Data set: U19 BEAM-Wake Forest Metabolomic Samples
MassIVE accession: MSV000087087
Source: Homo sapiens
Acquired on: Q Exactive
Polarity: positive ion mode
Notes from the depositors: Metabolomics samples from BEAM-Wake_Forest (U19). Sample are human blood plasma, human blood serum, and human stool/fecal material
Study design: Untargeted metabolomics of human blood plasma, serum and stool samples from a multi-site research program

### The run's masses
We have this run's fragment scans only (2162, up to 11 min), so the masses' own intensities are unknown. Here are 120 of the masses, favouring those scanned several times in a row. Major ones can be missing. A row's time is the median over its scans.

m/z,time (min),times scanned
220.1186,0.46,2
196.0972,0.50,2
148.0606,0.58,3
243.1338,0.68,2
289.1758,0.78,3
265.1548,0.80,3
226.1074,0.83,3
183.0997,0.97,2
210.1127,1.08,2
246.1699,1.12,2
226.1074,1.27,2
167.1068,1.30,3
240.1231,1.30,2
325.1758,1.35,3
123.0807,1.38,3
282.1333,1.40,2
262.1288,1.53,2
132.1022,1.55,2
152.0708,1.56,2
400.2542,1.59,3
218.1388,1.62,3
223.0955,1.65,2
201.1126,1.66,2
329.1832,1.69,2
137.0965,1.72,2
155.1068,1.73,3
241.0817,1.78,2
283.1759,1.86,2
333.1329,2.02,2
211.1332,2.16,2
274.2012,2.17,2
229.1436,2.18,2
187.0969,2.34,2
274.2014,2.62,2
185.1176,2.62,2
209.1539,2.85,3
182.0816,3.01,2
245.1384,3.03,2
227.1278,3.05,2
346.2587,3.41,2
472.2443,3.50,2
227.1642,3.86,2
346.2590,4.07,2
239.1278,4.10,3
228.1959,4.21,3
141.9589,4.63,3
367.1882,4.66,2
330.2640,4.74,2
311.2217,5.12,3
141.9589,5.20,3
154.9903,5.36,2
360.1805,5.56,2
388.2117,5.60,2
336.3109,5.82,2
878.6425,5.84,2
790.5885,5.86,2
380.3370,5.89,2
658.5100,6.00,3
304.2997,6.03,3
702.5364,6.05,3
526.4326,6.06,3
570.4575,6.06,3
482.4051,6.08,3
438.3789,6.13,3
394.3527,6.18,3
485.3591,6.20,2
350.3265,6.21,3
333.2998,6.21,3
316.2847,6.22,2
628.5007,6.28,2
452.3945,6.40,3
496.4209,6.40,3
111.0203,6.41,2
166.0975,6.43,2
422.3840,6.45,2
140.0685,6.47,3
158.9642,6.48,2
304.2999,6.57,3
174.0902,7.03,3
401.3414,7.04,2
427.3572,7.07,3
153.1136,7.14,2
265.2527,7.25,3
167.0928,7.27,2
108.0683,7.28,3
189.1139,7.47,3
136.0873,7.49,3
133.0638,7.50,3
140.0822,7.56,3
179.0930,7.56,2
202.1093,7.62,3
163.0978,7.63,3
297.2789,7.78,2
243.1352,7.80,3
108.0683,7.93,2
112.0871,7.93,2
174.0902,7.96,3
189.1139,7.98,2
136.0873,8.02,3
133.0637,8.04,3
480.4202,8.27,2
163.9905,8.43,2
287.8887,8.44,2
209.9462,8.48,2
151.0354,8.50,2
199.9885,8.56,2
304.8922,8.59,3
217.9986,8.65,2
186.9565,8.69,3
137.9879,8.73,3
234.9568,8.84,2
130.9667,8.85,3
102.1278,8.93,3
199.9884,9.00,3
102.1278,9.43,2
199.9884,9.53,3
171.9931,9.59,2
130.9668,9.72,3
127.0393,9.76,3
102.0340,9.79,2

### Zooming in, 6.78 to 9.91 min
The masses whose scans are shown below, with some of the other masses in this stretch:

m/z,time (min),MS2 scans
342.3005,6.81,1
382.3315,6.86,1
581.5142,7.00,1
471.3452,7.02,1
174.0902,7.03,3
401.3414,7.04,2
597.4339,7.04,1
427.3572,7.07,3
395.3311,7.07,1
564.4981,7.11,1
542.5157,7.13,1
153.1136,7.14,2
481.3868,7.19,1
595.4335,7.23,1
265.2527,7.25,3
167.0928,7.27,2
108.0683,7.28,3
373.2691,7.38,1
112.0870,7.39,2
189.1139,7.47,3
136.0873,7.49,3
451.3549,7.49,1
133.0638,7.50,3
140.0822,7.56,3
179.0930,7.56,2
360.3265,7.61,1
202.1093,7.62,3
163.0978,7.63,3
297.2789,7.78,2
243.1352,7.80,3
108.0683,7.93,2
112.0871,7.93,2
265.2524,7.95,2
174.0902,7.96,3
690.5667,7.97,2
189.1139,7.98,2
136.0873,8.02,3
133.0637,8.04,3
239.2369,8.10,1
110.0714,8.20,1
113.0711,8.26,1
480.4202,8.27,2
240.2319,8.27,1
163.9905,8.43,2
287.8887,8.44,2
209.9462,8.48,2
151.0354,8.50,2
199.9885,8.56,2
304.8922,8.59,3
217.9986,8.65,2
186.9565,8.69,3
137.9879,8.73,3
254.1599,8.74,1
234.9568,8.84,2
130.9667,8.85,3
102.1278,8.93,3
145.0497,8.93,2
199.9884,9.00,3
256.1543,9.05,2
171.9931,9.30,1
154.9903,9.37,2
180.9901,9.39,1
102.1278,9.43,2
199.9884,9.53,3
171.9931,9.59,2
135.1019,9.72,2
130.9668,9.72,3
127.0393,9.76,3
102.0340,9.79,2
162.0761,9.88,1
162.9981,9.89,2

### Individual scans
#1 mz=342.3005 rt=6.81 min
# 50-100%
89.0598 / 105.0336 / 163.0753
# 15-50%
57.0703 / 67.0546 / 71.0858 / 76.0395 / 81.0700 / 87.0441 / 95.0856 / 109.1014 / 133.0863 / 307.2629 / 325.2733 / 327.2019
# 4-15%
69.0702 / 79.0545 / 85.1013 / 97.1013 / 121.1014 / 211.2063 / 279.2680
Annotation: Ion formula C20H40NO3+; adduct and structure open. This scan alone may not settle the call.
Annotated peaks:
m/z 57.0703 C4H9+
m/z 67.0546 C5H7+
m/z 69.0702 C5H9+
m/z 71.0858 C5H11+
m/z 79.0545 C6H7+
m/z 81.0700 C6H9+
m/z 85.1013 C6H13+
m/z 87.0441 C4H7O2+
m/z 95.0856 C7H11+
m/z 97.1013 C7H13+
m/z 105.0336 C7H5O+
m/z 109.1014 C8H13+
m/z 121.1014 C9H13+
m/z 211.2063 C14H27O+
m/z 279.2680 C19H35O+
m/z 307.2629 C20H35O2+
m/z 325.2733 C20H37O3+

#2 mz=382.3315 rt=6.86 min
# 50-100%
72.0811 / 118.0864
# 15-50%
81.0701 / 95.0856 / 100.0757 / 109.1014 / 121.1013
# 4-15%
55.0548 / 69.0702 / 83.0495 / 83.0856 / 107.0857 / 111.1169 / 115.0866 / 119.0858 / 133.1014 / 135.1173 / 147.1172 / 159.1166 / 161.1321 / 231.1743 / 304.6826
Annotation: Tentatively the lipid FA 18:1 amide of valine (C23H43NO3, [M+H]+).
Annotated peaks:
m/z 55.0548 C4H7+
m/z 69.0702 C5H9+
m/z 72.0811 C4H10N+
m/z 81.0701 C6H9+
m/z 83.0495 C5H7O+
m/z 83.0856 C6H11+
m/z 95.0856 C7H11+
m/z 100.0757 C5H10NO+
m/z 107.0857 C8H11+
m/z 109.1014 C8H13+
m/z 111.1169 C8H15+
m/z 118.0864 C5H12NO2+
m/z 119.0858 C9H11+
m/z 121.1013 C9H13+
m/z 133.1014 C10H13+
m/z 135.1173 C10H15+
m/z 147.1172 C11H15+
m/z 159.1166 C12H15+
m/z 161.1321 C12H17+

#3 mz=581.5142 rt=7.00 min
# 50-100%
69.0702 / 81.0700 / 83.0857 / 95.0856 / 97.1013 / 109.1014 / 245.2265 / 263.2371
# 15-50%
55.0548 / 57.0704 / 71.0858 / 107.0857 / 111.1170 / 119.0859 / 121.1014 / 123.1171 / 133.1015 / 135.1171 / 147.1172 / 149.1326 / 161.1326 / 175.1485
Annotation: Ion formula probably C36H69O5+.
Possible structures for C36H68O5 [M+H]+ (probability):
12-(12-hydroxyoctadecanoyloxy)octadec-9-enoic acid, CCCCCCC(O)CCCCCCCCCCC(=O)OC(CC=CCCCCCCCC(=O)O)CCCCCC (0.16)
[(Z,12R)-12-hydroxyoctadec-9-enoyl] 12-hydroxyoctadecanoate, CCCCCCC(O)CC=CCCCCCCCC(=O)OC(=O)CCCCCCCCCCC(O)CCCCCC (0.07)
other (0.77)
Annotated peaks:
m/z 55.0548 C4H7+
m/z 57.0704 C4H9+
m/z 69.0702 C5H9+
m/z 71.0858 C5H11+
m/z 81.0700 C6H9+
m/z 83.0857 C6H11+
m/z 95.0856 C7H11+
m/z 97.1013 C7H13+
m/z 107.0857 C8H11+
m/z 109.1014 C8H13+
m/z 111.1170 C8H15+
m/z 119.0859 C9H11+
m/z 121.1014 C9H13+
m/z 123.1171 C9H15+
m/z 133.1015 C10H13+
m/z 135.1171 C10H15+
m/z 147.1172 C11H15+
m/z 149.1326 C11H17+
m/z 161.1326 C12H17+
m/z 175.1485 C13H19+
m/z 245.2265 C18H29+
m/z 263.2371 C18H31O+

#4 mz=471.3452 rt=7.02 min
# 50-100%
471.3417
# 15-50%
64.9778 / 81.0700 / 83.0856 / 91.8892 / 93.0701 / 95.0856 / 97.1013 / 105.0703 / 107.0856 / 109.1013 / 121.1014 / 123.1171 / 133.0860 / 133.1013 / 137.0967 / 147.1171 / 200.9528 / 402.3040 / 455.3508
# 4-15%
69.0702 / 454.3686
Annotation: By mass alone: 147.1171 C11H15+, 137.0967 C9H13O+, 133.1013 C10H13+, 133.0860 C6H13O3+, 123.1171 C9H15+, 121.1014 C9H13+, 109.1013 C8H13+, 107.0856 C8H11+, 105.0703 C8H9+, 97.1013 C7H13+, 95.0856 C7H11+, 93.0701 C7H9+, 83.0856 C6H11+, 81.0700 C6H9+, 69.0702 C5H9+. Often a marker: 133.0860 (polyethylene glycol unit); isomers are possible. No confident formula. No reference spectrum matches.

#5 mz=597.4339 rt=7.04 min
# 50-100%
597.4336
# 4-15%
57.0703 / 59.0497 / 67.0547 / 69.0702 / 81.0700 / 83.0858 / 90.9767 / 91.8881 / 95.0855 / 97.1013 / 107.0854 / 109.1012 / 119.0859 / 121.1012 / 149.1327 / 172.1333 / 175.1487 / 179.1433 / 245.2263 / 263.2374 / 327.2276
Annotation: Ion formula probably C37H58NO5+. The selected precursor is its M+1 isotope peak.

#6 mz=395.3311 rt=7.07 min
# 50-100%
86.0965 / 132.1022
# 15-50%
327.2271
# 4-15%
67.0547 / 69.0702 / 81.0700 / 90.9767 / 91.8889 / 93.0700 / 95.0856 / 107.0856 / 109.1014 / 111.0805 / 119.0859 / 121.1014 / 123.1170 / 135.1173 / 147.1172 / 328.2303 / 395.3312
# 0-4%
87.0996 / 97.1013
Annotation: By mass alone: 135.1173 C10H15+, 132.1022 C6H14NO2+, 121.1014 C9H13+, 119.0859 C9H11+, 109.1014 C8H13+, 107.0856 C8H11+, 95.0856 C7H11+, 86.0965 C5H12N+, 81.0700 C6H9+, 69.0702 C5H9+, 67.0547 C5H7+. Often a marker: 86.0965 (leucine or isoleucine immonium); isomers are possible. No confident formula. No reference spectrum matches.

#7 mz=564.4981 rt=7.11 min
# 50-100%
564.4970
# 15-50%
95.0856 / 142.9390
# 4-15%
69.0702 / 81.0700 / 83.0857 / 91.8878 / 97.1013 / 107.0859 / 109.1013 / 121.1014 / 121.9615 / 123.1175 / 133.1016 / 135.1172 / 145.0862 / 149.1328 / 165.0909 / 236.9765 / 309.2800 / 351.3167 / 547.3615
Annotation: Ion formula probably C33H67NNaO4+. Another ion of the same compound would help confirm this.
Annotated peaks:
m/z 69.0702 C5H9+
m/z 81.0700 C6H9+
m/z 83.0857 C6H11+
m/z 95.0856 C7H11+
m/z 97.1013 C7H13+
m/z 107.0859 C8H11+
m/z 109.1013 C8H13+
m/z 121.1014 C9H13+
m/z 123.1175 C9H15+
m/z 133.1016 C10H13+
m/z 135.1172 C10H15+
m/z 145.0862 C7H13O3+
m/z 149.1328 C11H17+
m/z 165.0909 C10H13O2+
m/z 309.2800 C20H37O2+
m/z 564.4970 C33H67NNaO4+ (precursor)

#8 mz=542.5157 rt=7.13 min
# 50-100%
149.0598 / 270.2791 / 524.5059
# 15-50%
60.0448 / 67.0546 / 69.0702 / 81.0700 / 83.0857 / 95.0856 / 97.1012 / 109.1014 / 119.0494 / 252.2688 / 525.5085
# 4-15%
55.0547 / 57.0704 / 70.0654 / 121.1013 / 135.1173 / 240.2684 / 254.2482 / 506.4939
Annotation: Ion formula C33H68NO4+; adduct and structure open. Class: Sphingolipids.
Annotated peaks:
m/z 55.0547 C4H7+
m/z 57.0704 C4H9+
m/z 60.0448 C2H6NO+
m/z 67.0546 C5H7+
m/z 69.0702 C5H9+
m/z 70.0654 C4H8N+
m/z 81.0700 C6H9+
m/z 83.0857 C6H11+
m/z 95.0856 C7H11+
m/z 97.1012 C7H13+
m/z 109.1014 C8H13+
m/z 119.0494 C8H7O+
m/z 121.1013 C9H13+
m/z 135.1173 C10H15+
m/z 240.2684 C16H34N+
m/z 252.2688 C17H34N+
m/z 254.2482 C16H32NO+
m/z 270.2791 C17H36NO+
m/z 506.4939 C33H64NO2+
m/z 524.5059 C33H66NO3+

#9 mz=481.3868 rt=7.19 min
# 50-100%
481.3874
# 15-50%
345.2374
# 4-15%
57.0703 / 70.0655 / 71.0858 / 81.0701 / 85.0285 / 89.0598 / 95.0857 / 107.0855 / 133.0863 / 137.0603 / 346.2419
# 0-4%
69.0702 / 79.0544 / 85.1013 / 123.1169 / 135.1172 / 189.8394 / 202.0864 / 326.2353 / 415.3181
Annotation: By mass alone: 137.0603 C8H9O2+, 135.1172 C10H15+, 133.0863 C6H13O3+, 123.1169 C9H15+, 107.0855 C8H11+, 95.0857 C7H11+, 89.0598 C4H9O2+, 85.1013 C6H13+, 85.0285 C4H5O2+, 81.0701 C6H9+, 79.0544 C6H7+, 71.0858 C5H11+, 70.0655 C4H8N+, 69.0702 C5H9+, 57.0703 C4H9+. Often a marker: 133.0863 (polyethylene glycol unit), 89.0598 (polyethylene glycol unit); isomers are possible. No confident formula. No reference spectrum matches.

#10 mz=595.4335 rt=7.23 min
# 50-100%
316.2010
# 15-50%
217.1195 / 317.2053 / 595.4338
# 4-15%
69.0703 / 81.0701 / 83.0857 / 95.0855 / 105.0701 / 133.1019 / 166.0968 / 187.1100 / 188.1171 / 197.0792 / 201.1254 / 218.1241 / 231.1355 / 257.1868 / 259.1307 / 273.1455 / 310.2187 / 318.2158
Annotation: By mass alone: 105.0701 C8H9+, 95.0855 C7H11+, 83.0857 C6H11+, 81.0701 C6H9+, 69.0703 C5H9+. No confident formula. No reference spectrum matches.

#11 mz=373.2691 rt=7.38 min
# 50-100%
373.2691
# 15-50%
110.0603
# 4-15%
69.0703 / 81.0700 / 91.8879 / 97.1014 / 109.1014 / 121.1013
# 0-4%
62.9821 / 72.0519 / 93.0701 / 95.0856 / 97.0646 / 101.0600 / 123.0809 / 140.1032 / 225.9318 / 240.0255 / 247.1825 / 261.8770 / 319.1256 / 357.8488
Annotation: By mass alone: 123.0809 C8H11O+, 121.1013 C9H13+, 110.0603 C6H8NO+, 109.1014 C8H13+, 101.0600 C5H9O2+, 97.1014 C7H13+, 97.0646 C6H9O+, 95.0856 C7H11+, 93.0701 C7H9+, 81.0700 C6H9+, 69.0703 C5H9+. Ranked ion formulas (unconfirmed): C19H37N2O5+, score 0.11. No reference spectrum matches.

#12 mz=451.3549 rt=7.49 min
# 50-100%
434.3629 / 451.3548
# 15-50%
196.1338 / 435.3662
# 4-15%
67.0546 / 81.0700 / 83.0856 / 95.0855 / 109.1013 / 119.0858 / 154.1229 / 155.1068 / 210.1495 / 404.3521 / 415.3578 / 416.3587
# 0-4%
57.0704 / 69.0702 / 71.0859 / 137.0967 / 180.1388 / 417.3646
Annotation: Ion formula C29H48NaO2+; adduct and structure open. Another ion of the same compound would help confirm this. Some main peaks are unassigned, so the spectrum may be mixed.

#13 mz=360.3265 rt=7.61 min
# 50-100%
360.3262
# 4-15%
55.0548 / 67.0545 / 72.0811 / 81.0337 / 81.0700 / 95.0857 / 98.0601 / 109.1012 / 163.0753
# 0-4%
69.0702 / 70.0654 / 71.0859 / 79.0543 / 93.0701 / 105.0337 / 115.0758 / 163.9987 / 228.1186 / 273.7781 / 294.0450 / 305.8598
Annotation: Tentatively the lipid FA 20:3 amide of pyrrolidine (C24H41NO, [M+H]+).
Annotated peaks:
m/z 55.0548 C4H7+
m/z 67.0545 C5H7+
m/z 69.0702 C5H9+
m/z 70.0654 C4H8N+
m/z 71.0859 C5H11+
m/z 72.0811 C4H10N+
m/z 79.0543 C6H7+
m/z 81.0337 C5H5O+
m/z 81.0700 C6H9+
m/z 93.0701 C7H9+
m/z 95.0857 C7H11+
m/z 98.0601 C5H8NO+
m/z 105.0337 C7H5O+
m/z 109.1012 C8H13+
m/z 360.3262 C24H42NO+ (precursor)

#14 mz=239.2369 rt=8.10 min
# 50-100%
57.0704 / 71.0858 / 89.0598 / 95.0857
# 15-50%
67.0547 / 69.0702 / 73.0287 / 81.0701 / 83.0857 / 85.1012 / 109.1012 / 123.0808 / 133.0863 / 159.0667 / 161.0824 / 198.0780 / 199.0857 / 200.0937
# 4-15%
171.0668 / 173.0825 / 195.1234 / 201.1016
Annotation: Ion formula probably C16H31O+. Some main peaks are unassigned, so the spectrum may be mixed.

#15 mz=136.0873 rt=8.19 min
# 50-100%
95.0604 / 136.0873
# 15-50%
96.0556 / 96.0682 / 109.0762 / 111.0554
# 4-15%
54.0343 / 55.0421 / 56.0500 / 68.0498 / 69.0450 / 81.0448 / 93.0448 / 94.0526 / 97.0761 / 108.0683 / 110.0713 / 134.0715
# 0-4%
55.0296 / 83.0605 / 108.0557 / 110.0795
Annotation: Ion formula C7H10N3+; adduct and structure open.
Annotated peaks:
m/z 54.0343 C3H4N+
m/z 55.0296 C2H3N2+
m/z 56.0500 C3H6N+
m/z 68.0498 C4H6N+
m/z 69.0450 C3H5N2+
m/z 81.0448 C4H5N2+
m/z 83.0605 C4H7N2+
m/z 93.0448 C5H5N2+
m/z 94.0526 C5H6N2+•
m/z 95.0604 C5H7N2+
m/z 96.0556 C4H6N3+
m/z 97.0761 C5H9N2+
m/z 108.0557 C5H6N3+
m/z 108.0683 C6H8N2+•
m/z 109.0762 C6H9N2+
m/z 110.0713 C5H8N3+
m/z 136.0873 C7H10N3+ (precursor)

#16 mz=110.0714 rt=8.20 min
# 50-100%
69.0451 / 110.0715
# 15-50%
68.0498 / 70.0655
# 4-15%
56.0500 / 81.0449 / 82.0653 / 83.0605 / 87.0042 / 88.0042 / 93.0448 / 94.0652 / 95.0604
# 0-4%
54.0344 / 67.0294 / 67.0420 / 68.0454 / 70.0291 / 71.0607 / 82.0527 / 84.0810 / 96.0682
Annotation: Ion formula C5H8N3+; adduct and structure open.
Annotated peaks:
m/z 54.0344 C3H4N+
m/z 56.0500 C3H6N+
m/z 67.0294 C3H3N2+
m/z 68.0498 C4H6N+
m/z 69.0451 C3H5N2+
m/z 70.0655 C4H8N+
m/z 71.0607 C3H7N2+
m/z 81.0449 C4H5N2+
m/z 83.0605 C4H7N2+
m/z 93.0448 C5H5N2+
m/z 110.0715 C5H8N3+ (precursor)

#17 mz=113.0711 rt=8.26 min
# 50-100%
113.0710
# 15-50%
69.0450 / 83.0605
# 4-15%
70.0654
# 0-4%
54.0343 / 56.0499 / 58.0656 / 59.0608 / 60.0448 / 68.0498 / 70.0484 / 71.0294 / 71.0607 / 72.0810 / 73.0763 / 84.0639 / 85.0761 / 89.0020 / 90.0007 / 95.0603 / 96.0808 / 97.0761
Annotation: Ion formula C5H9N2O+; adduct and structure open.
Annotated peaks:
m/z 54.0343 C3H4N+
m/z 56.0499 C3H6N+
m/z 58.0656 C3H8N+
m/z 59.0608 C2H7N2+
m/z 69.0450 C3H5N2+
m/z 70.0654 C4H8N+
m/z 71.0607 C3H7N2+
m/z 83.0605 C4H7N2+
m/z 95.0603 C5H7N2+
m/z 113.0710 C5H9N2O+ (precursor)

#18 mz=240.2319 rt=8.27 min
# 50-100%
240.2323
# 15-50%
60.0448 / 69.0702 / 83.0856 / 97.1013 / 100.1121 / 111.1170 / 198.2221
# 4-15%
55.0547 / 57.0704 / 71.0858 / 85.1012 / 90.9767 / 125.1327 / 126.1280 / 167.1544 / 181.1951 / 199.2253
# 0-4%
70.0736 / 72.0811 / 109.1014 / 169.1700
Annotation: Ion formula C15H30NO+; adduct and structure open.
Annotated peaks:
m/z 55.0547 C4H7+
m/z 57.0704 C4H9+
m/z 60.0448 C2H6NO+
m/z 69.0702 C5H9+
m/z 71.0858 C5H11+
m/z 72.0811 C4H10N+
m/z 83.0856 C6H11+
m/z 85.1012 C6H13+
m/z 97.1013 C7H13+
m/z 100.1121 C6H14N+
m/z 109.1014 C8H13+
m/z 111.1170 C8H15+
m/z 125.1327 C9H17+
m/z 126.1280 C8H16N+
m/z 181.1951 C13H25+
m/z 198.2221 C13H28N+
m/z 240.2323 C15H30NO+ (precursor)

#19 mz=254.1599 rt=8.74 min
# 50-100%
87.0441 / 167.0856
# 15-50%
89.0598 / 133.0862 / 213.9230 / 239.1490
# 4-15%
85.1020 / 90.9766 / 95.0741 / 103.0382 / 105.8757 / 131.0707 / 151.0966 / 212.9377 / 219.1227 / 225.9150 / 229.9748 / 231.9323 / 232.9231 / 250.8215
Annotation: Likely formula C10H20O6 ([M+NH4]+, ion C10H24NO6+).
Annotated peaks:
m/z 85.1020 C6H13+
m/z 87.0441 C4H7O2+
m/z 89.0598 C4H9O2+
m/z 103.0382 C4H7O3+
m/z 131.0707 C6H11O3+
m/z 133.0862 C6H13O3+
m/z 151.0966 C6H15O4+
m/z 219.1227 C10H19O5+

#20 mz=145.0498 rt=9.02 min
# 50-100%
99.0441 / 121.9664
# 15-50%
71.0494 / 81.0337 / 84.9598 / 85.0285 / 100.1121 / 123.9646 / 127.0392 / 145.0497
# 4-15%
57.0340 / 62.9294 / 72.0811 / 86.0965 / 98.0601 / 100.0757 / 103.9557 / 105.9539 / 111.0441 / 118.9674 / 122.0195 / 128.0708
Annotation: Ion formula C6H9O4+; adduct and structure open.
Annotated peaks:
m/z 57.0340 C3H5O+
m/z 71.0494 C4H7O+
m/z 81.0337 C5H5O+
m/z 85.0285 C4H5O2+
m/z 99.0441 C5H7O2+
m/z 127.0392 C6H7O3+
m/z 145.0497 C6H9O4+ (precursor)

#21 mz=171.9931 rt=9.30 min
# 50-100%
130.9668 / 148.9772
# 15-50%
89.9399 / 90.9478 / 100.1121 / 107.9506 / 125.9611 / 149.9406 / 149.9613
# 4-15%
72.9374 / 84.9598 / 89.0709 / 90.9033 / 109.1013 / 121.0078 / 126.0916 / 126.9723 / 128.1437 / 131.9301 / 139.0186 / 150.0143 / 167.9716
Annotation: Reads as iron adduct ion (FeC4H8N2O2+).

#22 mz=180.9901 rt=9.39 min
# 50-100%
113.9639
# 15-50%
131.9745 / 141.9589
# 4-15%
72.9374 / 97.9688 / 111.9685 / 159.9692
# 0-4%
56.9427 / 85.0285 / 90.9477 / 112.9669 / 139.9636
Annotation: Likely inorganic or metal-containing ion.

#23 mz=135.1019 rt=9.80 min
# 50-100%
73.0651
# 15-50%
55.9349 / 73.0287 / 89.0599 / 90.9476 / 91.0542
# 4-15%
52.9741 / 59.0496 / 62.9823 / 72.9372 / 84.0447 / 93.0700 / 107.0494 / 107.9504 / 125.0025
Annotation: Likely formula C6H14O3 ([M+H]+, ion C6H15O3+). Class: Organooxygen compounds.
Annotated peaks:
m/z 59.0496 C3H7O+
m/z 73.0287 C3H5O2+
m/z 73.0651 C4H9O+
m/z 89.0599 C4H9O2+

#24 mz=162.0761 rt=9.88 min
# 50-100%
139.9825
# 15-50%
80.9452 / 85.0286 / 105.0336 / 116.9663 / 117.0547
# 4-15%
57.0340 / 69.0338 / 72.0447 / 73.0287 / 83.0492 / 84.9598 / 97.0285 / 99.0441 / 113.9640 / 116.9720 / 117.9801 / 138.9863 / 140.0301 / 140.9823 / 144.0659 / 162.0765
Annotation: Ion formula probably C6H12NO4+. Some main peaks are unassigned, so the spectrum may be mixed.

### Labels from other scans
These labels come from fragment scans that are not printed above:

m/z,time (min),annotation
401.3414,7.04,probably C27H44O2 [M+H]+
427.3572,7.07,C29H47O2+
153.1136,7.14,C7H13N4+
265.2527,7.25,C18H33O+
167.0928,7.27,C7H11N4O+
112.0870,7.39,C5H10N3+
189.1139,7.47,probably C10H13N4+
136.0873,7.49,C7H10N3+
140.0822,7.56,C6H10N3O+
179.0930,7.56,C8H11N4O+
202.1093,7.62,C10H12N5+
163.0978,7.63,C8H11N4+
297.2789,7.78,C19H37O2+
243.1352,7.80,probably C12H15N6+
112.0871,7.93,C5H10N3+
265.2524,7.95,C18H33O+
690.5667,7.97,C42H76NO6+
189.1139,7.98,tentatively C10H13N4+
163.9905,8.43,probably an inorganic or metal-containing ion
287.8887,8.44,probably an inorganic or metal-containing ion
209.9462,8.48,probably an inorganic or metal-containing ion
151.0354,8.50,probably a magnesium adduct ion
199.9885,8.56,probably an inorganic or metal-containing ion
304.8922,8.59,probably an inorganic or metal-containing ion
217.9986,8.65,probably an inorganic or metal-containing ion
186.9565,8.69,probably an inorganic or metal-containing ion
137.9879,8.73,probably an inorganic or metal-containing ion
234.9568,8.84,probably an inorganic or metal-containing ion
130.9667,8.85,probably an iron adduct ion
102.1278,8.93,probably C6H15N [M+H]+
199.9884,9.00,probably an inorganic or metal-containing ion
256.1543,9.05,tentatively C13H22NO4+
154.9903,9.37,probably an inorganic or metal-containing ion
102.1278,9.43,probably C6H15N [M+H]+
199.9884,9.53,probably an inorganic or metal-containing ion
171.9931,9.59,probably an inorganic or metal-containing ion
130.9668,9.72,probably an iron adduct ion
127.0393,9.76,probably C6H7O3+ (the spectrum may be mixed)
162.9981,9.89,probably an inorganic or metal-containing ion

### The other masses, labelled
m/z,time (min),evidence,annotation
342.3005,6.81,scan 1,probably C20H40NO3+
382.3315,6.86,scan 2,"tentatively FA 18:1 amide of valine, C23H43NO3 [M+H]+"
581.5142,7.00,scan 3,tentatively C36H69O5+
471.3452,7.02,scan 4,not assigned
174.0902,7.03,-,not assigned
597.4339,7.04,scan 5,perhaps an isotope peak of C37H58NO5+
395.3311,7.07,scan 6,not assigned
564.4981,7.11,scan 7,tentatively C33H67NNaO4+
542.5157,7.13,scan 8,C33H68NO4+
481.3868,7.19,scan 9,not assigned
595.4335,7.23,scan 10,not assigned
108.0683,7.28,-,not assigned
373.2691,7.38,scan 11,not assigned
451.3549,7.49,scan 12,probably C29H48NaO2+ (the spectrum may be mixed)
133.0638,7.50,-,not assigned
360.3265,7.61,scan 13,"tentatively FA 20:3 amide of pyrrolidine, C24H41NO [M+H]+"
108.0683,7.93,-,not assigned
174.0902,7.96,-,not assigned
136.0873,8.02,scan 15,C7H10N3+
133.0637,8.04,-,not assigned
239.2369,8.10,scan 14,tentatively C16H31O+ (the spectrum may be mixed)
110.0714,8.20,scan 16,C5H8N3+
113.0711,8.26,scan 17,C5H9N2O+
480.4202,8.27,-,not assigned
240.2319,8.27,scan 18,C15H30NO+
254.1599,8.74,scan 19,probably C10H20O6 [M+NH4]+
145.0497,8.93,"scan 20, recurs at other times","C6H9O4+ (perhaps background, or a peak's tail)"
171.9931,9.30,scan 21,probably an iron adduct ion
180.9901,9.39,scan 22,probably an inorganic or metal-containing ion
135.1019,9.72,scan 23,probably C6H14O3 [M+H]+
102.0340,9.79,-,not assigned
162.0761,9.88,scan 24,tentatively C6H12NO4+ (the spectrum may be mixed)